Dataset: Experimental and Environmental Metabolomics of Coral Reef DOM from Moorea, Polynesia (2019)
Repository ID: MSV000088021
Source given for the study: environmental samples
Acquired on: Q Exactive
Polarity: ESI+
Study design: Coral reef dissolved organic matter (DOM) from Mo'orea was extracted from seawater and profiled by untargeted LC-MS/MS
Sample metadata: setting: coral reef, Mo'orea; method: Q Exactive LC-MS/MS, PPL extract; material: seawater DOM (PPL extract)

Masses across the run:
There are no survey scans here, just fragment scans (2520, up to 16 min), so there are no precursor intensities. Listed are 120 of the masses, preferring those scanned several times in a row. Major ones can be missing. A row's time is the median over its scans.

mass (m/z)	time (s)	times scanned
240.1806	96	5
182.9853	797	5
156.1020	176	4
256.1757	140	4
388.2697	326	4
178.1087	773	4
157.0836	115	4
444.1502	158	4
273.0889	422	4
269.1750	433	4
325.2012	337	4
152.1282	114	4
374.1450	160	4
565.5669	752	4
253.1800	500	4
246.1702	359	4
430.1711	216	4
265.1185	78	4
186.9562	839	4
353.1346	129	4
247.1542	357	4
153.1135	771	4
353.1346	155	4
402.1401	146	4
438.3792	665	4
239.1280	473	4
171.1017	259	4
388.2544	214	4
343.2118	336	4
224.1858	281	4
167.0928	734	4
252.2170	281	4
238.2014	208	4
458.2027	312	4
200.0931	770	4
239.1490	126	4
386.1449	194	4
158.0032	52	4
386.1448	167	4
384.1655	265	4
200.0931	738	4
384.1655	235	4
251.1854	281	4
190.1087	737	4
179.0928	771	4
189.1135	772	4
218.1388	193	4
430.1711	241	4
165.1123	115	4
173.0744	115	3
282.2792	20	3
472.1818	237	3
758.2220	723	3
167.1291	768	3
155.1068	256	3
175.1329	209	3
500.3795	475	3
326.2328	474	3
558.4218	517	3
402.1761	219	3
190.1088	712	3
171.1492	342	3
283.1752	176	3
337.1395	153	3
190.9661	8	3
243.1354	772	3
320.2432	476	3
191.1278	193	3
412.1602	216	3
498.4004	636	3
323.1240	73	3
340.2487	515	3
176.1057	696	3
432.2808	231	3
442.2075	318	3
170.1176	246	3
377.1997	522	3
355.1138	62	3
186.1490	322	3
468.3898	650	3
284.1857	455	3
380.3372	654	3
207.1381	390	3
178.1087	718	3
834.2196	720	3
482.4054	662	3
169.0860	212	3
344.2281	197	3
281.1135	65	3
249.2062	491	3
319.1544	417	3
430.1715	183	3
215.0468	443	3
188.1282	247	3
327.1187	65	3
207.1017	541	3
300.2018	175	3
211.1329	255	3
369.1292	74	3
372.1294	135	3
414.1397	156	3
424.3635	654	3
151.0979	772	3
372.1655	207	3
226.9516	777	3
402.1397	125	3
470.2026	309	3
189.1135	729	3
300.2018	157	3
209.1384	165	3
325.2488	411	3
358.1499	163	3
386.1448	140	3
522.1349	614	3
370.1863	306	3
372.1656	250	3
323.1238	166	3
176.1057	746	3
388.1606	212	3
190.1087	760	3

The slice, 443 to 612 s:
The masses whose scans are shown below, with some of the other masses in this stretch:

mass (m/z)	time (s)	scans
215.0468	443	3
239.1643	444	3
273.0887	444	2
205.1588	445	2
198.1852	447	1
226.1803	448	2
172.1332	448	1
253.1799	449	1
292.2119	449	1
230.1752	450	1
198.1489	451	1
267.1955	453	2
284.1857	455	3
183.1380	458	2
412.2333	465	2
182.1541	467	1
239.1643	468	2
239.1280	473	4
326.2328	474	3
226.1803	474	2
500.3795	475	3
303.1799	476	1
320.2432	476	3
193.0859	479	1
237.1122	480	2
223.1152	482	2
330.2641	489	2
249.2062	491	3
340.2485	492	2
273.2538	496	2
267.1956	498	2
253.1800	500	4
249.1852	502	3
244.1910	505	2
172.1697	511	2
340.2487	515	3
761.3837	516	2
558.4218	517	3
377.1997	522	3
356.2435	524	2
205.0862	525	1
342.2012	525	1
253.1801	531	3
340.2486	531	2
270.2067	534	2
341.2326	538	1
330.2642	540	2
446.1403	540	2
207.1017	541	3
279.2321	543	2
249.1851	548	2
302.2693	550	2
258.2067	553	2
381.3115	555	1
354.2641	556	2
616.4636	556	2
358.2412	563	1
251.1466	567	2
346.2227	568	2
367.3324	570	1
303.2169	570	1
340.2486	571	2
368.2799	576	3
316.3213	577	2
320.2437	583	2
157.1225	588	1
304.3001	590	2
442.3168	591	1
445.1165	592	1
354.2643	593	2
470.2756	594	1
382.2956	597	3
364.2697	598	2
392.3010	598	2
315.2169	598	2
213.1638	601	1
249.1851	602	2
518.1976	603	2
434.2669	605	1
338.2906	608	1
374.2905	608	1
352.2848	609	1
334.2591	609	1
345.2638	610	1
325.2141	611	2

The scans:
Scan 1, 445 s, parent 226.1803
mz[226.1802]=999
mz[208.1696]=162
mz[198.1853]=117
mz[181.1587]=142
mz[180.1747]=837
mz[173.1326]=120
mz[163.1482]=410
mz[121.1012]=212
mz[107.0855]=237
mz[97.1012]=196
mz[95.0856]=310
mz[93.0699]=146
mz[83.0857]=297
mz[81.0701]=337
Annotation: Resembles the [M+H-H2O]+ spectrum of Brassylic acid (O=C(O)CCCCCCCCCCCC(=O)O, m/z 227.1642); the precursor differs by +HN -O. That gives C13H24NO2+. Probably O replaced by NH (such as acid to amide); the site is not known. The link is tentative.
Peak formulas, by exact mass:
  81.0701 C6H9+
  83.0857 C6H11+
  93.0699 C7H9+
  95.0856 C7H11+
  97.1012 C7H13+
  107.0855 C8H11+
  163.1482 C12H19+
  173.1326 C13H17+
  180.1747 C12H22N+
  181.1587 C12H21O+
  208.1696 C13H22NO+
  226.1802 precursor

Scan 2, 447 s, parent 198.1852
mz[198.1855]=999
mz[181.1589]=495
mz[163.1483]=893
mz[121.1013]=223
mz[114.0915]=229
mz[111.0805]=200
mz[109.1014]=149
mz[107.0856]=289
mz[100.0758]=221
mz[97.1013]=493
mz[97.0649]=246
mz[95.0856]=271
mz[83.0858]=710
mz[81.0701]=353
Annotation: Level 3: related to the [M+H-H2O]+ ion of 3-hydroxylauric acid, CCCCCCCCCC(O)CC(=O)O, with +HN -O (-0.9840 Da). Ion formula C12H24NO+. Reads as O replaced by NH (such as acid to amide).
Peak formulas, by exact mass:
  81.0701 C6H9+
  83.0858 C6H11+
  95.0856 C7H11+
  97.0649 C6H9O+
  97.1013 C7H13+
  100.0758 C5H10NO+
  107.0856 C8H11+
  109.1014 C8H13+
  111.0805 C7H11O+
  114.0915 C6H12NO+
  163.1483 C12H19+
  181.1589 C12H21O+
  198.1855 precursor

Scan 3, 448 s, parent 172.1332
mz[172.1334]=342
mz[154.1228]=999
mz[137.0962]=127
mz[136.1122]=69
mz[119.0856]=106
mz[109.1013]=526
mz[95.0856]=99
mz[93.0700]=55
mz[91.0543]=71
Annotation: [M+H]+, C9H17NO2, C(=O)(O)CC1(CN)CCCCC1, gabapentin [level 2] Isomers are not excluded.
Peak formulas, by exact mass:
  91.0543 C7H7+
  93.0700 C7H9+
  95.0856 C7H11+
  109.1013 C8H13+
  119.0856 C9H11+
  136.1122 C9H14N+
  137.0962 C9H13O+
  154.1228 C9H16NO+
  172.1334 precursor

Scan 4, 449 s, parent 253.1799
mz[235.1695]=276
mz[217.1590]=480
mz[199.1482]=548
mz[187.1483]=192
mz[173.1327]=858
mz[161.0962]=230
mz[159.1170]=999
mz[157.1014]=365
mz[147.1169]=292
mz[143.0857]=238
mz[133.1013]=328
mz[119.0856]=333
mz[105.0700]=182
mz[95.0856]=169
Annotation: Ion C15H25O3+, likely [M+H]+ of C15H24O3; structure open. (p = 0.84).
Peak formulas, by exact mass:
  95.0856 C7H11+
  105.0700 C8H9+
  119.0856 C9H11+
  133.1013 C10H13+
  147.1169 C11H15+
  157.1014 C12H13+
  159.1170 C12H15+
  173.1327 C13H17+
  187.1483 C14H19+
  199.1482 C15H19+
  217.1590 C15H21O+
  235.1695 C15H23O2+

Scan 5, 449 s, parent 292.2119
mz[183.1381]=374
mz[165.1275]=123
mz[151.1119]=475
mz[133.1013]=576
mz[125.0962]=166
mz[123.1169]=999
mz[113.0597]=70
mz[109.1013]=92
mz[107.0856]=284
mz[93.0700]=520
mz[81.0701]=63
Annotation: Ion C14H30NO5+, likely [M+NH4]+ of C14H26O5; structure open. (p = 0.89).
Peak formulas, by exact mass:
  81.0701 C6H9+
  93.0700 C7H9+
  107.0856 C8H11+
  109.1013 C8H13+
  113.0597 C6H9O2+
  123.1169 C9H15+
  125.0962 C8H13O+
  133.1013 C10H13+
  151.1119 C10H15O+
  165.1275 C11H17O+
  183.1381 C11H19O2+

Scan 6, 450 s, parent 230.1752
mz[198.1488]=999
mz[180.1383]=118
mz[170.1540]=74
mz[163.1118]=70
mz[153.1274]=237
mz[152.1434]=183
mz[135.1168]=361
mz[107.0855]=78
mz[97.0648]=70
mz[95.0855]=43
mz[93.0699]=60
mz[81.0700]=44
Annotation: Ion C12H24NO3+, likely [M+H]+ of C12H23NO3; structure open. (p = 1.00).
Peak formulas, by exact mass:
  81.0700 C6H9+
  93.0699 C7H9+
  95.0855 C7H11+
  97.0648 C6H9O+
  107.0855 C8H11+
  135.1168 C10H15+
  152.1434 C10H18N+
  153.1274 C10H17O+
  163.1118 C11H15O+
  170.1540 C10H20NO+
  180.1383 C11H18NO+
  198.1488 C11H20NO2+

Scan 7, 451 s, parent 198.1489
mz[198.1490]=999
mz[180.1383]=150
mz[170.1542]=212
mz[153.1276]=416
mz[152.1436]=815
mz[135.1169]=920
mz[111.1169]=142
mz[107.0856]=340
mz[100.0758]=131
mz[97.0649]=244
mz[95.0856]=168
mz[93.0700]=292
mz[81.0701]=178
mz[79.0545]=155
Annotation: Composition C11H20NO2+; not identified further. (p = 1.00).
Peak formulas, by exact mass:
  79.0545 C6H7+
  81.0701 C6H9+
  93.0700 C7H9+
  95.0856 C7H11+
  97.0649 C6H9O+
  100.0758 C5H10NO+
  107.0856 C8H11+
  111.1169 C8H15+
  135.1169 C10H15+
  152.1436 C10H18N+
  153.1276 C10H17O+
  170.1542 C10H20NO+
  180.1383 C11H18NO+
  198.1490 precursor

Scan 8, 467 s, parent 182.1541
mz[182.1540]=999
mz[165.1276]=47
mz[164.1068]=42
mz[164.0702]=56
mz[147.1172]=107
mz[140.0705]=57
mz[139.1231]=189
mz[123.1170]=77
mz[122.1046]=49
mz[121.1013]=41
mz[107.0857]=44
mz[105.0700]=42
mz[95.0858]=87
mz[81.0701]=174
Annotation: Composition C11H20NO+; not identified further. (p = 0.96).
Peak formulas, by exact mass:
  81.0701 C6H9+
  95.0858 C7H11+
  105.0700 C8H9+
  107.0857 C8H11+
  123.1170 C9H15+
  147.1172 C11H15+
  165.1276 C11H17O+
  182.1540 precursor

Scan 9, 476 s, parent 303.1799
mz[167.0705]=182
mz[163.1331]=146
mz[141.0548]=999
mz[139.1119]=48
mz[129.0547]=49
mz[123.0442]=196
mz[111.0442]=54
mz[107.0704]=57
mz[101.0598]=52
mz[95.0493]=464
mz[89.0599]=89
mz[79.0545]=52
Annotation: Composition C15H27O6+; not identified further. (p = 0.97).
Peak formulas, by exact mass:
  79.0545 C6H7+
  89.0599 C4H9O2+
  95.0493 C6H7O+
  101.0598 C5H9O2+
  107.0704 C4H11O3+
  111.0442 C6H7O2+
  123.0442 C7H7O2+
  129.0547 C6H9O3+
  139.1119 C9H15O+
  141.0548 C7H9O3+
  163.1331 C8H19O3+

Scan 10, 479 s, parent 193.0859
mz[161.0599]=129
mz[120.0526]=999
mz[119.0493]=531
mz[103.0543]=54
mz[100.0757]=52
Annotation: Composition C11H13O3+; not identified further.

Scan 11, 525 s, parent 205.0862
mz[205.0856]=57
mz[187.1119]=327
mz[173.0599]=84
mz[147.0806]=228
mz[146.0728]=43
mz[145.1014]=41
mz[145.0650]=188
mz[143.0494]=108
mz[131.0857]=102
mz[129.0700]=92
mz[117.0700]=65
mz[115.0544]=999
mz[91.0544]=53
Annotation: Composition C12H13O3+; not identified further. (p = 1.00).
Peak formulas, by exact mass:
  91.0544 C7H7+
  115.0544 C9H7+
  117.0700 C9H9+
  129.0700 C10H9+
  131.0857 C10H11+
  143.0494 C10H7O+
  145.0650 C10H9O+
  147.0806 C10H11O+
  173.0599 C11H9O2+
  205.0856 precursor

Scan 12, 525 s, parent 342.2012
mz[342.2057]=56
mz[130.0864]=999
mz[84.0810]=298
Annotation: Low-mass fragments fit 130.0864 C6H12NO2+, 84.0810 C5H10N+. Formula: undetermined. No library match.

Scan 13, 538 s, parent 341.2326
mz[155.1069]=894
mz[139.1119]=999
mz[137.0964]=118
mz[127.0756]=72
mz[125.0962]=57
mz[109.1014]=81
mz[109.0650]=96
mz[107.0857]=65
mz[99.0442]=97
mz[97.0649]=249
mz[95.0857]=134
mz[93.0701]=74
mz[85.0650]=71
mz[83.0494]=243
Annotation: Composition C19H33O5+; not identified further. (p = 0.91).
Peak formulas, by exact mass:
  83.0494 C5H7O+
  85.0650 C5H9O+
  93.0701 C7H9+
  95.0857 C7H11+
  97.0649 C6H9O+
  99.0442 C5H7O2+
  107.0857 C8H11+
  109.0650 C7H9O+
  109.1014 C8H13+
  125.0962 C8H13O+
  127.0756 C7H11O2+
  137.0964 C9H13O+
  139.1119 C9H15O+
  155.1069 C9H15O2+

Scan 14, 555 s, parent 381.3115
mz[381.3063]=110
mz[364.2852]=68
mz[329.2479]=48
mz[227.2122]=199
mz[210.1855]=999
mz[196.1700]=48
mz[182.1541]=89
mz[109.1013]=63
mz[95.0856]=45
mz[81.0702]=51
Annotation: Ion formula probably C22H41N2O3+. (p = 0.84).
Peak formulas, by exact mass:
  81.0702 C6H9+
  95.0856 C7H11+
  109.1013 C8H13+
  182.1541 C11H20NO+
  196.1700 C12H22NO+
  210.1855 C13H24NO+
  227.2122 C13H27N2O+
  364.2852 C22H38NO3+

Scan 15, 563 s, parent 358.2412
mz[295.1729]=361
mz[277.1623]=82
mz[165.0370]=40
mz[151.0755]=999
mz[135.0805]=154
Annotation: C19H36NO3S+ fits the precursor's mass; [M+H]+ of C19H35NO3S. Structure not assigned.
Peak formulas, by exact mass:
  135.0805 C9H11O+
  151.0755 C9H11O2+
  165.0370 C9H9OS+
  277.1623 C17H25OS+
  295.1729 C17H27O2S+

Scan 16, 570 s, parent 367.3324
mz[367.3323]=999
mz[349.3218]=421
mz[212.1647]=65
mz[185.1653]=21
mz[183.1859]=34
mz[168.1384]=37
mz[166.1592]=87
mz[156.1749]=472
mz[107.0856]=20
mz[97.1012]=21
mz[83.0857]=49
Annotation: Composition C22H43N2O2+; not identified further. (p = 0.99).
Peak formulas, by exact mass:
  83.0857 C6H11+
  97.1012 C7H13+
  107.0856 C8H11+
  156.1749 C10H22N+
  166.1592 C11H20N+
  168.1384 C10H18NO+
  183.1859 C11H23N2+
  185.1653 C10H21N2O+
  212.1647 C12H22NO2+
  349.3218 C22H41N2O+
  367.3323 precursor

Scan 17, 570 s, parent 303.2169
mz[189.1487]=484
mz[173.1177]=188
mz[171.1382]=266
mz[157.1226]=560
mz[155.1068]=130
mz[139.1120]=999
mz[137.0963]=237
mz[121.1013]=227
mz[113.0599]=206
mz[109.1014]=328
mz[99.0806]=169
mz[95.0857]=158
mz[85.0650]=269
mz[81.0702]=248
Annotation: Ion C16H31O5+, likely [M+H]+ of C16H30O5; structure open. (p = 0.90).
Peak formulas, by exact mass:
  81.0702 C6H9+
  85.0650 C5H9O+
  95.0857 C7H11+
  99.0806 C6H11O+
  109.1014 C8H13+
  113.0599 C6H9O2+
  137.0963 C9H13O+
  139.1120 C9H15O+
  155.1068 C9H15O2+
  157.1226 C9H17O2+
  171.1382 C10H19O2+
  173.1177 C9H17O3+
  189.1487 C10H21O3+

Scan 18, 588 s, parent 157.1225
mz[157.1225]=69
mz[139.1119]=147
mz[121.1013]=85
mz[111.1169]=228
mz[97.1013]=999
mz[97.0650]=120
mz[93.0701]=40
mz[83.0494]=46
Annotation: Ion C9H17O2+, likely [M+H]+ of C9H16O2; structure open. (p = 0.98).
Peak formulas, by exact mass:
  83.0494 C5H7O+
  93.0701 C7H9+
  97.0650 C6H9O+
  97.1013 C7H13+
  111.1169 C8H15+
  139.1119 C9H15O+
  157.1225 precursor
Chance of each structure for C9H16O2 [M+H]+:
  3-Methyl-4-octanolide, CCCCC1OC(=O)CC1C, p=0.15
  4,4-dimethyl-5-propan-2-yloxolan-2-one, CC(C)C1OC(=O)CC1(C)C, p=0.06
  4-butyl-4-methyloxolan-2-one, CCCCC1(C)COC(=O)C1, p=0.05
  not listed, p=0.74

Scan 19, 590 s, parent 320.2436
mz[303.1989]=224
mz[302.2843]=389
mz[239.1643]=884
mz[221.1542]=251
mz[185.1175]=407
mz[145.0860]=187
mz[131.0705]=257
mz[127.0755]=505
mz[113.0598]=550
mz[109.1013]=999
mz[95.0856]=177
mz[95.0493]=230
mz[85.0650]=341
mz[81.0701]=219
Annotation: Ion C16H34NO5+, likely [M+NH4]+ of C16H30O5; structure open. (p = 0.90).
Peak formulas, by exact mass:
  81.0701 C6H9+
  85.0650 C5H9O+
  95.0493 C6H7O+
  95.0856 C7H11+
  109.1013 C8H13+
  113.0598 C6H9O2+
  127.0755 C7H11O2+
  131.0705 C6H11O3+
  145.0860 C7H13O3+
  221.1542 C14H21O2+
  239.1643 C14H23O3+

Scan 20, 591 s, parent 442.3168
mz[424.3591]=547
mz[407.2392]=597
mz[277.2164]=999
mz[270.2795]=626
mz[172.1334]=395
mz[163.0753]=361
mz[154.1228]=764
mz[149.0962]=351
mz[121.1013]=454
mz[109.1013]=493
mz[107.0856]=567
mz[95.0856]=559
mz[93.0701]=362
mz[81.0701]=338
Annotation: Composition C24H44NO6+; not identified further. This scan alone may not settle the call. (p = 0.93).
Peak formulas, by exact mass:
  81.0701 C6H9+
  93.0701 C7H9+
  95.0856 C7H11+
  107.0856 C8H11+
  109.1013 C8H13+
  149.0962 C10H13O+
  154.1228 C9H16NO+
  163.0753 C10H11O2+
  172.1334 C9H18NO2+
  270.2795 C17H36NO+
  277.2164 C18H29O2+

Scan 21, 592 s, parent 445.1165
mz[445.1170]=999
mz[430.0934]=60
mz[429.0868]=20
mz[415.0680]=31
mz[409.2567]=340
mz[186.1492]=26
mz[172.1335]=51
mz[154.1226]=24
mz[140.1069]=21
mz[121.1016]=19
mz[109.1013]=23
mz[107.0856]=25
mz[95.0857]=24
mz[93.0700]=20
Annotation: Low-mass fragments fit 172.1335 C9H18NO2+, 154.1226 C9H16NO+, 140.1069 C8H14NO+, 109.1013 C8H13+, 107.0856 C8H11+, 95.0857 C7H11+, 93.0700 C7H9+. Formula: undetermined. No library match.

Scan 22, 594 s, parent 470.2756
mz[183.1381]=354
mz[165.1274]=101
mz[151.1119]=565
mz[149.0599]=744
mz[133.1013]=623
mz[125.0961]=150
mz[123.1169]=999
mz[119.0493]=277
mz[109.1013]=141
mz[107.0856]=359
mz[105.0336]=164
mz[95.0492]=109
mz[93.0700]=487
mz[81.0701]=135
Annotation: Ion C24H40NO8+, likely [M+NH4]+ of C24H36O8; structure open. (p = 0.97).
Peak formulas, by exact mass:
  81.0701 C6H9+
  93.0700 C7H9+
  95.0492 C6H7O+
  105.0336 C7H5O+
  107.0856 C8H11+
  109.1013 C8H13+
  119.0493 C8H7O+
  123.1169 C9H15+
  125.0961 C8H13O+
  133.1013 C10H13+
  149.0599 C9H9O2+
  151.1119 C10H15O+
  165.1274 C11H17O+
  183.1381 C11H19O2+

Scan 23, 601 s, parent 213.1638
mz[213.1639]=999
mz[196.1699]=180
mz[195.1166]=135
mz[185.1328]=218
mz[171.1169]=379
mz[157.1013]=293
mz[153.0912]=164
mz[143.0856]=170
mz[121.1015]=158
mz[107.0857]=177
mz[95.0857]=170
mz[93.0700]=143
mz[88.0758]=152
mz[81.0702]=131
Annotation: Composition C16H21+; not identified further. (p = 1.00).
Peak formulas, by exact mass:
  81.0702 C6H9+
  93.0700 C7H9+
  95.0857 C7H11+
  107.0857 C8H11+
  143.0856 C11H11+
  157.1013 C12H13+
  171.1169 C13H15+
  185.1328 C14H17+
  213.1639 precursor

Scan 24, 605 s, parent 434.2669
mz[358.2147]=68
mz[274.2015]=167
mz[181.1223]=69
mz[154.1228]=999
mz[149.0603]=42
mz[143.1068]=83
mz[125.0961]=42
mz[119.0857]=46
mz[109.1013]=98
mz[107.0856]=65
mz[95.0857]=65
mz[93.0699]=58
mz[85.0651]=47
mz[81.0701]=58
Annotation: Tentative formulas, best first: C21H41NO6P+, score 0.78. If right, neutral C21H40NO6P, [M+H]+. Assuming C21H41NO6P+: peaks explained: 358.2147 C18H33NO4P+, 181.1223 C11H17O2+, 154.1228 C9H16NO+, 149.0603 C9H9O2+, 143.1068 C8H15O2+, 125.0961 C8H13O+, 119.0857 C9H11+, 109.1013 C8H13+, 107.0856 C8H11+, 95.0857 C7H11+, 93.0699 C7H9+, 85.0651 C5H9O+, 81.0701 C6H9+. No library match.

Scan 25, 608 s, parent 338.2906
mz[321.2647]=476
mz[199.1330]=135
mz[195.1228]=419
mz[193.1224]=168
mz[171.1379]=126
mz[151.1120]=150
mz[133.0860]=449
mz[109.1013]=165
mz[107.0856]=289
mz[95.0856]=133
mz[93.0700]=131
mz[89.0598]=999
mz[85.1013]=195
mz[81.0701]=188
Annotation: Neutral losses: NH3 to 321.2647. Low-mass fragments fit 133.0860 C6H13O3+, 109.1013 C8H13+, 107.0856 C8H11+, 95.0856 C7H11+, 93.0700 C7H9+, 89.0598 C4H9O2+, 85.1013 C6H13+, 81.0701 C6H9+. Formula: undetermined. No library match.

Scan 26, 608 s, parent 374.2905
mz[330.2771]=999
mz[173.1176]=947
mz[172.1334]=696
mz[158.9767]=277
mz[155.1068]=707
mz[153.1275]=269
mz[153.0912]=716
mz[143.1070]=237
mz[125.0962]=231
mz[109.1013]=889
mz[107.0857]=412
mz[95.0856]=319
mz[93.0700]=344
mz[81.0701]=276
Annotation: Composition C20H40NO5+; not identified further. (p = 0.99).
Peak formulas, by exact mass:
  81.0701 C6H9+
  93.0700 C7H9+
  95.0856 C7H11+
  107.0857 C8H11+
  109.1013 C8H13+
  125.0962 C8H13O+
  143.1070 C8H15O2+
  153.0912 C9H13O2+
  153.1275 C10H17O+
  155.1068 C9H15O2+
  172.1334 C9H18NO2+
  173.1176 C9H17O3+

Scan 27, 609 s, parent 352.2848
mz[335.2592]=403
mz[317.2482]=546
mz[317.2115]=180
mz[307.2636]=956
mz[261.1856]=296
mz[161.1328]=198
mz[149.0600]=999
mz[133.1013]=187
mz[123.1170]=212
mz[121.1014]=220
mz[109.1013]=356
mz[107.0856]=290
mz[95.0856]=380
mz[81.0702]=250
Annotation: Composition C21H38NO3+; not identified further. (p = 1.00).
Peak formulas, by exact mass:
  81.0702 C6H9+
  95.0856 C7H11+
  107.0856 C8H11+
  109.1013 C8H13+
  123.1170 C9H15+
  133.1013 C10H13+
  149.0600 C9H9O2+
  161.1328 C12H17+
  307.2636 C20H35O2+
  317.2482 C21H33O2+
  335.2592 C21H35O3+

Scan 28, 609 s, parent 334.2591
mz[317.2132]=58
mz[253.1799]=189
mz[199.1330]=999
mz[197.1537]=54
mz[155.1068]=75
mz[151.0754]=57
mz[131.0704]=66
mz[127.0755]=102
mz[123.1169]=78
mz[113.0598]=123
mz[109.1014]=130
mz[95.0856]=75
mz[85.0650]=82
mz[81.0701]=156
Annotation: Ion C17H36NO5+, likely [M+NH4]+ of C17H32O5; structure open. Much of the strong signal is not assigned to this ion.

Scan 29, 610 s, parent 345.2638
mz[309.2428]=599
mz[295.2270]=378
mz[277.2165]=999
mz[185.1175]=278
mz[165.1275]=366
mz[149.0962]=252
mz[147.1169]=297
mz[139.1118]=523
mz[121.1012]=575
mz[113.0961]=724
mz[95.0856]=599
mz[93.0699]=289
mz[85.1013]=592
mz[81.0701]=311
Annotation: A weak lead: FA 18:1;O3 methyl ester, C19H36O5, [M+H]+. (p = 0.54).
Peak formulas, by exact mass:
  81.0701 C6H9+
  85.1013 C6H13+
  93.0699 C7H9+
  95.0856 C7H11+
  113.0961 C7H13O+
  139.1118 C9H15O+
  147.1169 C11H15+
  149.0962 C10H13O+
  165.1275 C11H17O+
  185.1175 C10H17O3+
  277.2165 C18H29O2+
  295.2270 C18H31O3+
  309.2428 C19H33O3+

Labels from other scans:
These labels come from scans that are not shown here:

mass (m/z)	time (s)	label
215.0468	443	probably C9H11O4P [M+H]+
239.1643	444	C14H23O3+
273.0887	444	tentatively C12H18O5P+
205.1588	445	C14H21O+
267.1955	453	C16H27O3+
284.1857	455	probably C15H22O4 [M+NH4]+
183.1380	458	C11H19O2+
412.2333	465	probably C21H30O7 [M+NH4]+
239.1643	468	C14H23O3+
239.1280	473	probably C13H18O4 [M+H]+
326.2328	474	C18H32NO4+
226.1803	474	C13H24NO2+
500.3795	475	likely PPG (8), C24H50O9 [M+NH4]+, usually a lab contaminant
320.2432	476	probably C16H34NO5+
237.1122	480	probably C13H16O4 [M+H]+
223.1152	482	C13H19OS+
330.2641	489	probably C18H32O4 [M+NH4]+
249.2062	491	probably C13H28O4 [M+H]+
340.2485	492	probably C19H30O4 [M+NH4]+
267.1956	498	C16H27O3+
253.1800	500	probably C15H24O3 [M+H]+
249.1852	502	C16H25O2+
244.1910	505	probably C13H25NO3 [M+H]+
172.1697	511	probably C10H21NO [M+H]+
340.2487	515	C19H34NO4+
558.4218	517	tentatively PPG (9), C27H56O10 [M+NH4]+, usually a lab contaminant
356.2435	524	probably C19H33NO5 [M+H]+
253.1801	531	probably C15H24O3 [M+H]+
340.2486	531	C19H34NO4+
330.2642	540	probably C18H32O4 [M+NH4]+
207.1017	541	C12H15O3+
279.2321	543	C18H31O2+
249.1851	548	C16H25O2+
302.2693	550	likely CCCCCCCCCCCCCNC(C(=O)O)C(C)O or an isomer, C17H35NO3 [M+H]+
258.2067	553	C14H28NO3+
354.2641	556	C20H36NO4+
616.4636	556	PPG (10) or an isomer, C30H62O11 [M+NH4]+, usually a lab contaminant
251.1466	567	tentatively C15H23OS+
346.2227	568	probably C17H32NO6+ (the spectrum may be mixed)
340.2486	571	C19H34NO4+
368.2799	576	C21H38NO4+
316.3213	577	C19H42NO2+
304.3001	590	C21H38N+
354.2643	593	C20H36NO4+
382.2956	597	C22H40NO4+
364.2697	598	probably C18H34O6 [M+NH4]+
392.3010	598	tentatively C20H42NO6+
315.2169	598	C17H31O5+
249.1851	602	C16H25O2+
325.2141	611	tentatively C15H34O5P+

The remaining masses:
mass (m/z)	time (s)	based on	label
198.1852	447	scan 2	C12H24NO+
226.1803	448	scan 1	C13H24NO2+
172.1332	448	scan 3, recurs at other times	putatively gabapentin, C9H17NO2 [M+H]+ (perhaps background, or a peak's tail)
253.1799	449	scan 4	probably C15H24O3 [M+H]+
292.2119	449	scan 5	probably C14H26O5 [M+NH4]+
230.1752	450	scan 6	probably C12H23NO3 [M+H]+
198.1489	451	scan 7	C11H20NO2+
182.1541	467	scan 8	C11H20NO+
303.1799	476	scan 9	C15H27O6+
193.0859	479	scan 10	probably C11H13O3+
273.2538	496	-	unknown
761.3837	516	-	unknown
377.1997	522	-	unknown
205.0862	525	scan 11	C12H13O3+
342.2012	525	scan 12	unknown
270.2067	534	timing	probably [M+NH4]+ of the molecule that gives 253.1801 (C15H24O3)
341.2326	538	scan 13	C19H33O5+
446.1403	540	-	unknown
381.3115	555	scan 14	tentatively C22H41N2O3+
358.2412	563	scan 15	probably C19H35NO3S [M+H]+
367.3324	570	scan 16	C22H43N2O2+
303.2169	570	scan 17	probably C16H30O5 [M+H]+
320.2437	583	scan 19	probably C16H30O5 [M+NH4]+
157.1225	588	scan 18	probably C9H16O2 [M+H]+
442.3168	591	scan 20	probably C24H44NO6+
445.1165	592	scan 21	unknown
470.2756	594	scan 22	probably C24H36O8 [M+NH4]+
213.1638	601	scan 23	C16H21+
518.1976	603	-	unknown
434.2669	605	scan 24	unknown
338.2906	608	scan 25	unknown
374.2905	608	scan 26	C20H40NO5+
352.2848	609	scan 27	C21H38NO3+
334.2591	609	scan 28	probably C17H32O5 [M+NH4]+ (the spectrum may be mixed)
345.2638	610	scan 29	tentatively FA 18:1;O3 methyl ester, C19H36O5 [M+H]+

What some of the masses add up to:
- At 531 s, 2 masses probably come from one molecule, C15H24O3: 253.1801 [M+H]+ and 270.2067 [M+NH4]+.